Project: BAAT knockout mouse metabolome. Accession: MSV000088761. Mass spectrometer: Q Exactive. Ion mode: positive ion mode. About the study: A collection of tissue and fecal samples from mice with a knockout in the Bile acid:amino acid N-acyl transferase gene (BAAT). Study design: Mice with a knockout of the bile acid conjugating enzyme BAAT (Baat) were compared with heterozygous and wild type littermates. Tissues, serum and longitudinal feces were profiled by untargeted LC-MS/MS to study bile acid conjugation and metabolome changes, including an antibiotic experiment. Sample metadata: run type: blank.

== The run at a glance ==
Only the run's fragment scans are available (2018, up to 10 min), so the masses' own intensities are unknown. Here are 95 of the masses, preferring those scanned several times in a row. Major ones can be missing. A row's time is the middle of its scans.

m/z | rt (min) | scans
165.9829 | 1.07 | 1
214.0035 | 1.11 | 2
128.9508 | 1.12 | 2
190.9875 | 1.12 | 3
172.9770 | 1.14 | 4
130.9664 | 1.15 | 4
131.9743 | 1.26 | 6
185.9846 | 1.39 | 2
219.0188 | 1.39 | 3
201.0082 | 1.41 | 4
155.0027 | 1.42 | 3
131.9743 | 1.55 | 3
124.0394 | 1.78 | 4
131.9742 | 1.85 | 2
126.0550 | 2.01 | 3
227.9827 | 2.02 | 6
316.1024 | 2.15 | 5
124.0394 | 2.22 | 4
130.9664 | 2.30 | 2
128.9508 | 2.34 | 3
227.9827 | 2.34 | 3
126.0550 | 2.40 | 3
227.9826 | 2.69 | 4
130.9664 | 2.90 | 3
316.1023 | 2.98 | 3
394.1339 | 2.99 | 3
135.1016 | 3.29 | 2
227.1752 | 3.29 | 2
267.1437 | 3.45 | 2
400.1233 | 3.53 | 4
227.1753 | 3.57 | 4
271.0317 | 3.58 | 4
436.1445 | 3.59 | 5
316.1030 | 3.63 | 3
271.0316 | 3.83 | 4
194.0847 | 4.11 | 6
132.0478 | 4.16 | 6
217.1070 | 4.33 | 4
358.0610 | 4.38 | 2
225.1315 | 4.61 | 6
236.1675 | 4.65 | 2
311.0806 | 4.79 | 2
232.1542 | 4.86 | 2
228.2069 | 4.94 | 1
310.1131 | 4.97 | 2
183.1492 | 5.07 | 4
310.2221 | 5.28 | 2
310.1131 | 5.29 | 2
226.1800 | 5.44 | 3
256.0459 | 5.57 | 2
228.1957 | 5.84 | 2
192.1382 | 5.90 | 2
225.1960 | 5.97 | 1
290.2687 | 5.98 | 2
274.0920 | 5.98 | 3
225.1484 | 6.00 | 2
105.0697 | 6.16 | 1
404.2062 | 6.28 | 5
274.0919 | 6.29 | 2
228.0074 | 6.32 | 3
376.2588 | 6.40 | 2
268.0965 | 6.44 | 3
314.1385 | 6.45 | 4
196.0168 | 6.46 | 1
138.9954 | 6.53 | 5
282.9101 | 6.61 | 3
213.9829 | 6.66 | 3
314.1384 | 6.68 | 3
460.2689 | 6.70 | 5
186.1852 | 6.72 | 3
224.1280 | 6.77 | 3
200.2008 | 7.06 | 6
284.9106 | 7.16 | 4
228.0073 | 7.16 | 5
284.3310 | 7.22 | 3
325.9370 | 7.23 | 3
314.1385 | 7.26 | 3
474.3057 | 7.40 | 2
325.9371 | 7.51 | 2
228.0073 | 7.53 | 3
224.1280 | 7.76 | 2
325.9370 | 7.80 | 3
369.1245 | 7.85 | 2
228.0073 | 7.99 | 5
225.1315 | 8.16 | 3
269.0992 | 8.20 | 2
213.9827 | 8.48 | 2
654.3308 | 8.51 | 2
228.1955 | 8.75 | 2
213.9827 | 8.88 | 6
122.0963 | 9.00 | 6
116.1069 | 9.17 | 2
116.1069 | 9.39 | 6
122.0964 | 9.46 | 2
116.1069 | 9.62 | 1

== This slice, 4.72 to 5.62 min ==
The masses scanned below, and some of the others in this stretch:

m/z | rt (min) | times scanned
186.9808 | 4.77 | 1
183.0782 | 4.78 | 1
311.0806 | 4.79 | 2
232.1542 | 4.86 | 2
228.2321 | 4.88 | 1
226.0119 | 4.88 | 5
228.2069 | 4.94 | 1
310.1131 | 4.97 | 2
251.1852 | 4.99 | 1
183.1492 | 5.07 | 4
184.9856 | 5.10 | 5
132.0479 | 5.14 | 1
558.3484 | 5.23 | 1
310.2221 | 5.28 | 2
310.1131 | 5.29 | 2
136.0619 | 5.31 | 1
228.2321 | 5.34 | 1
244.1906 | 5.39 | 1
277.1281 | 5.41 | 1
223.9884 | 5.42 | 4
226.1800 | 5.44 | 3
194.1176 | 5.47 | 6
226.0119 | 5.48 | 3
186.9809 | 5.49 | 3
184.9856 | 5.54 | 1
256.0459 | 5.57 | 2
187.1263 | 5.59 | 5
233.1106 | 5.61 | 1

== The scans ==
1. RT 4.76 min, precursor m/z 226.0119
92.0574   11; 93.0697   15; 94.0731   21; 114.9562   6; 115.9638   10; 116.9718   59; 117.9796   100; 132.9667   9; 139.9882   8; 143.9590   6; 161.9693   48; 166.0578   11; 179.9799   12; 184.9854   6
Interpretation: Likely inorganic or metal-containing ion.

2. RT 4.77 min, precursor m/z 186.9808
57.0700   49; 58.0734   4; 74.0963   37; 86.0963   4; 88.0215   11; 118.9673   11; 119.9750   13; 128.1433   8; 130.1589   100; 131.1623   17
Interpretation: Likely inorganic or metal-containing ion. This scan alone may not settle the call.

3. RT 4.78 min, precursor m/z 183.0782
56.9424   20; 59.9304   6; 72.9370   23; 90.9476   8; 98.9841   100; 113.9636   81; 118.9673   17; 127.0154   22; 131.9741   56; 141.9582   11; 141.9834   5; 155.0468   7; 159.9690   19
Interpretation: Composition C6H16O4P+; not identified further. This scan alone may not settle the call. Some main peaks are unassigned, so the spectrum may be mixed.

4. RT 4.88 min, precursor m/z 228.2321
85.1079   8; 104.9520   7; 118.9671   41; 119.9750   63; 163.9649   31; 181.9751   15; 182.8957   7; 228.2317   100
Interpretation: Likely inorganic or metal-containing ion.

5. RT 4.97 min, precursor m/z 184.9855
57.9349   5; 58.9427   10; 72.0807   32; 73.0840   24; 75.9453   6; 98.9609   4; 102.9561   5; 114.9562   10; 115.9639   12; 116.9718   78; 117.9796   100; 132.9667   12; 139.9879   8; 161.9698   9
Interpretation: Likely inorganic or metal-containing ion.

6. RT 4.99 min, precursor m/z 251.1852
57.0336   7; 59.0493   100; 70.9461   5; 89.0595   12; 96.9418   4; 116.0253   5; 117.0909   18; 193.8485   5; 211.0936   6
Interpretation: Tentatively Tetrapropylene glycol, CC(O)COC(C)COC(C)COC(C)CO or a related isomer (C12H26O5, [M+H]+). Likely class: Organooxygen compounds.
Candidates for C12H26O5 [M+H]+, with the chance of each: Tetrapropylene glycol, CC(O)COC(C)COC(C)COC(C)CO: 0.32 | CC(O)COCC(C)OC(C)COCC(C)O: 0.07 | 1-[2-[2-(2-hydroxypropoxy)propoxy]propoxy]propan-2-ol, CC(O)COCC(C)OCC(C)OCC(C)O: 0.06 | 3-[3-[3-(3-hydroxypropoxy)propoxy]propoxy]propan-1-ol, OCCCOCCCOCCCOCCCO: 0.04 | other: 0.51
Assigned peaks: 57.0336: C3H5O+ | 59.0493: C3H7O+ | 89.0595: C4H9O2+ | 117.0909: C6H13O2+

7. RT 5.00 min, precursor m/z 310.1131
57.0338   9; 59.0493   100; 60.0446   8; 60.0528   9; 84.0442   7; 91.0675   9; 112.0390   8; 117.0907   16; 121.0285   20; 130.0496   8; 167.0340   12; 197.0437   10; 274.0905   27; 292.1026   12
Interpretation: [M+H]+ of C11H19NO9; probably N-acetylneuraminate, CC(=O)NC1C(O)CC(O)(C(=O)O)OC1C(O)C(O)CO or a near isomer. Likely class: Organooxygen compounds.
Candidates for C11H19NO9 [M+H]+, with the chance of each: N-acetylneuraminate, CC(=O)NC1C(O)CC(O)(C(=O)O)OC1C(O)C(O)CO: 0.37 | Aceneuramic acid, CC(=O)NC(C(O)CC(=O)C(=O)O)C(O)C(O)C(O)CO: 0.16 | CC(=O)NC(C(O)C(O)CO)C1OC(O)(C(=O)O)CC1O: 0.07 | CC(=O)NC1C(O)CC2(OC1C(O)C(O)CO)OC2(O)O: 0.07 | CC(=O)NC1C(O)CC(O)(C(=O)O)OC(C(O)CO)C1O: 0.05 | other: 0.28
Assigned peaks: 57.0338: C3H5O+ | 59.0493: C3H7O+ | 60.0446: C2H6NO+ | 84.0442: C4H6NO+ | 112.0390: C5H6NO2+ | 117.0907: C6H13O2+ | 121.0285: C7H5O2+ | 130.0496: C5H8NO3+ | 167.0340: C8H7O4+ | 197.0437: C9H9O5+ | 292.1026: C11H18NO8+ (loss of H2O)

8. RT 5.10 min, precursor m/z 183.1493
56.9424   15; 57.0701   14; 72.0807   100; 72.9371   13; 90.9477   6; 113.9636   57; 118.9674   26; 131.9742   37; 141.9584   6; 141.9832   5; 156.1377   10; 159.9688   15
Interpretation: Likely formula C10H18N2O ([M+H]+, ion C10H19N2O+). Some main peaks are unassigned, so the spectrum may be mixed.

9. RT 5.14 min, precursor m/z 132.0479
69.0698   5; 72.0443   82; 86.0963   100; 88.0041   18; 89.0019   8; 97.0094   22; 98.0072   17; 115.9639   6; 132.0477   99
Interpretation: Ion formula probably C5H10NOS+. Possibly formed in the source.

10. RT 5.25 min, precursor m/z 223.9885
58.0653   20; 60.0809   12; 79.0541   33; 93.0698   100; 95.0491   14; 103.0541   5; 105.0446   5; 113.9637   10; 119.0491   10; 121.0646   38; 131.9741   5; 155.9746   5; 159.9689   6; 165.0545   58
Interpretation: Formula: undetermined. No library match.

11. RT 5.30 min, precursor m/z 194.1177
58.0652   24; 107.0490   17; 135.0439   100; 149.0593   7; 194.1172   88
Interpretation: Tentatively (4-carboxyphenyl)methyl-trimethylazanium, C[N+](C)(C)Cc1ccc(C(=O)O)cc1 (C11H16NO2, [M]+).
Candidates for C11H16NO2 [M]+, with the chance of each: (4-carboxyphenyl)methyl-trimethylazanium, C[N+](C)(C)Cc1ccc(C(=O)O)cc1: 0.57 | (3-carboxyphenyl)methyl-trimethylazanium, C[N+](C)(C)Cc1cccc(C(=O)O)c1: 0.06 | other: 0.37
Assigned peaks: 58.0652: C3H8N+ | 107.0490: C7H7O+ (loss of C4H9NO) | 135.0439: C8H7O2+ (loss of C3H9N) | 149.0593: C9H9O2+ (loss of C2H7N) | 194.1172: precursor

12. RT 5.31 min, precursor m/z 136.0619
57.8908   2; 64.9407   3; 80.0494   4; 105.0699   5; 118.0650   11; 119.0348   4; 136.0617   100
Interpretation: Ion formula probably C5H6N5+.

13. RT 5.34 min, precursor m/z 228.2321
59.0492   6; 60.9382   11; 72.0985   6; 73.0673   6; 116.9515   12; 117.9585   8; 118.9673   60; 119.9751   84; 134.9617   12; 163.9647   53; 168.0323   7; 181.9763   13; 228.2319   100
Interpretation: Likely inorganic or metal-containing ion.

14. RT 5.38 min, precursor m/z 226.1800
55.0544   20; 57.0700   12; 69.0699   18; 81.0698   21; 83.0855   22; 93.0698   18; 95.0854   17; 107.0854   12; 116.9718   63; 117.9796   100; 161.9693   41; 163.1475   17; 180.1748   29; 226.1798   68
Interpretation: Ion formula probably C13H24NO2+.

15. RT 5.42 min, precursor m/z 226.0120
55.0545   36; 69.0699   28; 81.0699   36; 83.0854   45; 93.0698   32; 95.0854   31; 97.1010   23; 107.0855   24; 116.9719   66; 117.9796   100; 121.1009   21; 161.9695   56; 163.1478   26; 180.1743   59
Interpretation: Likely inorganic or metal-containing ion. This scan alone may not settle the call.

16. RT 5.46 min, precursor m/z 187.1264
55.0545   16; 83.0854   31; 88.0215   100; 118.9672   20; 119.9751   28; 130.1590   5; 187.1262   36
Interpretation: [M+H]+ of C9H18N2S, probably 3-cyclohexyl-1,1-dimethylthiourea, CN(C)C(=S)NC1CCCCC1. Likely class: Thioureas.
Candidates for C9H18N2S [M+H]+, with the chance of each: 3-cyclohexyl-1,1-dimethylthiourea, CN(C)C(=S)NC1CCCCC1: 0.74 | other: 0.26
Assigned peaks: 55.0545: C4H7+ | 83.0854: C6H11+ (piece *C1CCCCC1) | 88.0215: C3H6NS+ (loss of C6H13N) | 187.1262: precursor

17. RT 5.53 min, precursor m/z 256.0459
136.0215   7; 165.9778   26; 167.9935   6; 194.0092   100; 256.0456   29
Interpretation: [M+H]+ of C11H13NO2S2, probably 2-[2-(1,3-benzothiazol-2-ylsulfanyl)ethoxy]ethanol, OCCOCCSc1nc2ccccc2s1. Likely class: Benzothiazoles.
Candidates for C11H13NO2S2 [M+H]+, with the chance of each: 2-[2-(1,3-benzothiazol-2-ylsulfanyl)ethoxy]ethanol, OCCOCCSc1nc2ccccc2s1: 0.79 | other: 0.21
Assigned peaks: 136.0215: C7H6NS+ (piece *c1nc2ccccc2s1) | 165.9778: C7H4NS2+ (piece *Sc1nc2ccccc2s1) | 167.9935: C7H6NS2+ (piece *Sc1nc2ccccc2s1) | 194.0092: C9H8NS2+ (piece *CCSc1nc2ccccc2s1) | 256.0456: precursor

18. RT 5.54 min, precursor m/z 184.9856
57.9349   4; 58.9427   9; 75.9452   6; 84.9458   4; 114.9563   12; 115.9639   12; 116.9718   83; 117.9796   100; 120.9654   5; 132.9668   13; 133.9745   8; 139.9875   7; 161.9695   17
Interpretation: Likely inorganic or metal-containing ion.

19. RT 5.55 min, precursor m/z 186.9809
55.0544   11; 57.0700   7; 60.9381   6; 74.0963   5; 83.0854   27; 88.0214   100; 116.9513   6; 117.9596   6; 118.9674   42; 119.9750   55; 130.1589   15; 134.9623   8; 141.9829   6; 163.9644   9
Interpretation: Likely inorganic or metal-containing ion. This scan alone may not settle the call.

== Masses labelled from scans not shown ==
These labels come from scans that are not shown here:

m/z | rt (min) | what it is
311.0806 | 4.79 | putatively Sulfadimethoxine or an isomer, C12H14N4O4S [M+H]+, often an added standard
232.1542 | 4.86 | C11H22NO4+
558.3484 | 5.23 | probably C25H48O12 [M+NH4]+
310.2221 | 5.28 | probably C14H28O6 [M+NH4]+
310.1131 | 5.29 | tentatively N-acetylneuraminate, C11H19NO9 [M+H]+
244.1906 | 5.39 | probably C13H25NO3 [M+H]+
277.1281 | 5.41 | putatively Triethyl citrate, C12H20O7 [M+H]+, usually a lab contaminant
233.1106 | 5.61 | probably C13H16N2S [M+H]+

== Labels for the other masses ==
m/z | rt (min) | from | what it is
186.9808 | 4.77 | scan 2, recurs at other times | probably an inorganic or metal-containing ion (perhaps background, or a peak's tail)
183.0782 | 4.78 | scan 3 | probably C6H16O4P+ (the spectrum may be mixed)
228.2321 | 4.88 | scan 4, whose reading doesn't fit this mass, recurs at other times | unlabelled (perhaps background, or a peak's tail)
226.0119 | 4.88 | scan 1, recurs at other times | probably an inorganic or metal-containing ion (perhaps background, or a peak's tail)
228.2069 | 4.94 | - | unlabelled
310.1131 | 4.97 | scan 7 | likely N-acetylneuraminate or an isomer, C11H19NO9 [M+H]+
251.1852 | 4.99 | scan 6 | tentatively Tetrapropylene glycol or an isomer, C12H26O5 [M+H]+, usually a lab contaminant
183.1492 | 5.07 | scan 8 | probably C10H18N2O [M+H]+ (the spectrum may be mixed)
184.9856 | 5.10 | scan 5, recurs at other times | probably an inorganic or metal-containing ion (perhaps background, or a peak's tail)
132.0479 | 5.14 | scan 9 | tentatively C5H10NOS+
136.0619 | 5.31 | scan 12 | tentatively C5H6N5+
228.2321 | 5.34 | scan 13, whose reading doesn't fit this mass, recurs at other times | unlabelled (perhaps background, or a peak's tail)
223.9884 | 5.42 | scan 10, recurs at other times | unlabelled (perhaps background, or a peak's tail)
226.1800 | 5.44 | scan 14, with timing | probably [M+H-H2O]+ of the molecule that gives 244.1906 (C13H25NO3)
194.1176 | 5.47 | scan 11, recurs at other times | tentatively (4-carboxyphenyl)methyl-trimethylazanium, C11H16NO2 [M]+, usually a lab contaminant (perhaps background, or a peak's tail)
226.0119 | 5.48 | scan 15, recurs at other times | probably an inorganic or metal-containing ion (perhaps background, or a peak's tail)
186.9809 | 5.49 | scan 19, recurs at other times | probably an inorganic or metal-containing ion (perhaps background, or a peak's tail)
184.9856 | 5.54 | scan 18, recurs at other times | probably an inorganic or metal-containing ion (perhaps background, or a peak's tail)
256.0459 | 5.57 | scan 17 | likely 2-[2-(1,3-benzothiazol-2-ylsulfanyl)ethoxy]ethanol, C11H13NO2S2 [M+H]+, usually a lab contaminant
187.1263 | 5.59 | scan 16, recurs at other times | likely 3-cyclohexyl-1,1-dimethylthiourea, C9H18N2S [M+H]+ (perhaps background, or a peak's tail)

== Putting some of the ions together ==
- At 5.39 min, 2 masses probably come from one molecule, C13H25NO3: 244.1906 [M+H]+ and 226.1800 [M+H-H2O]+.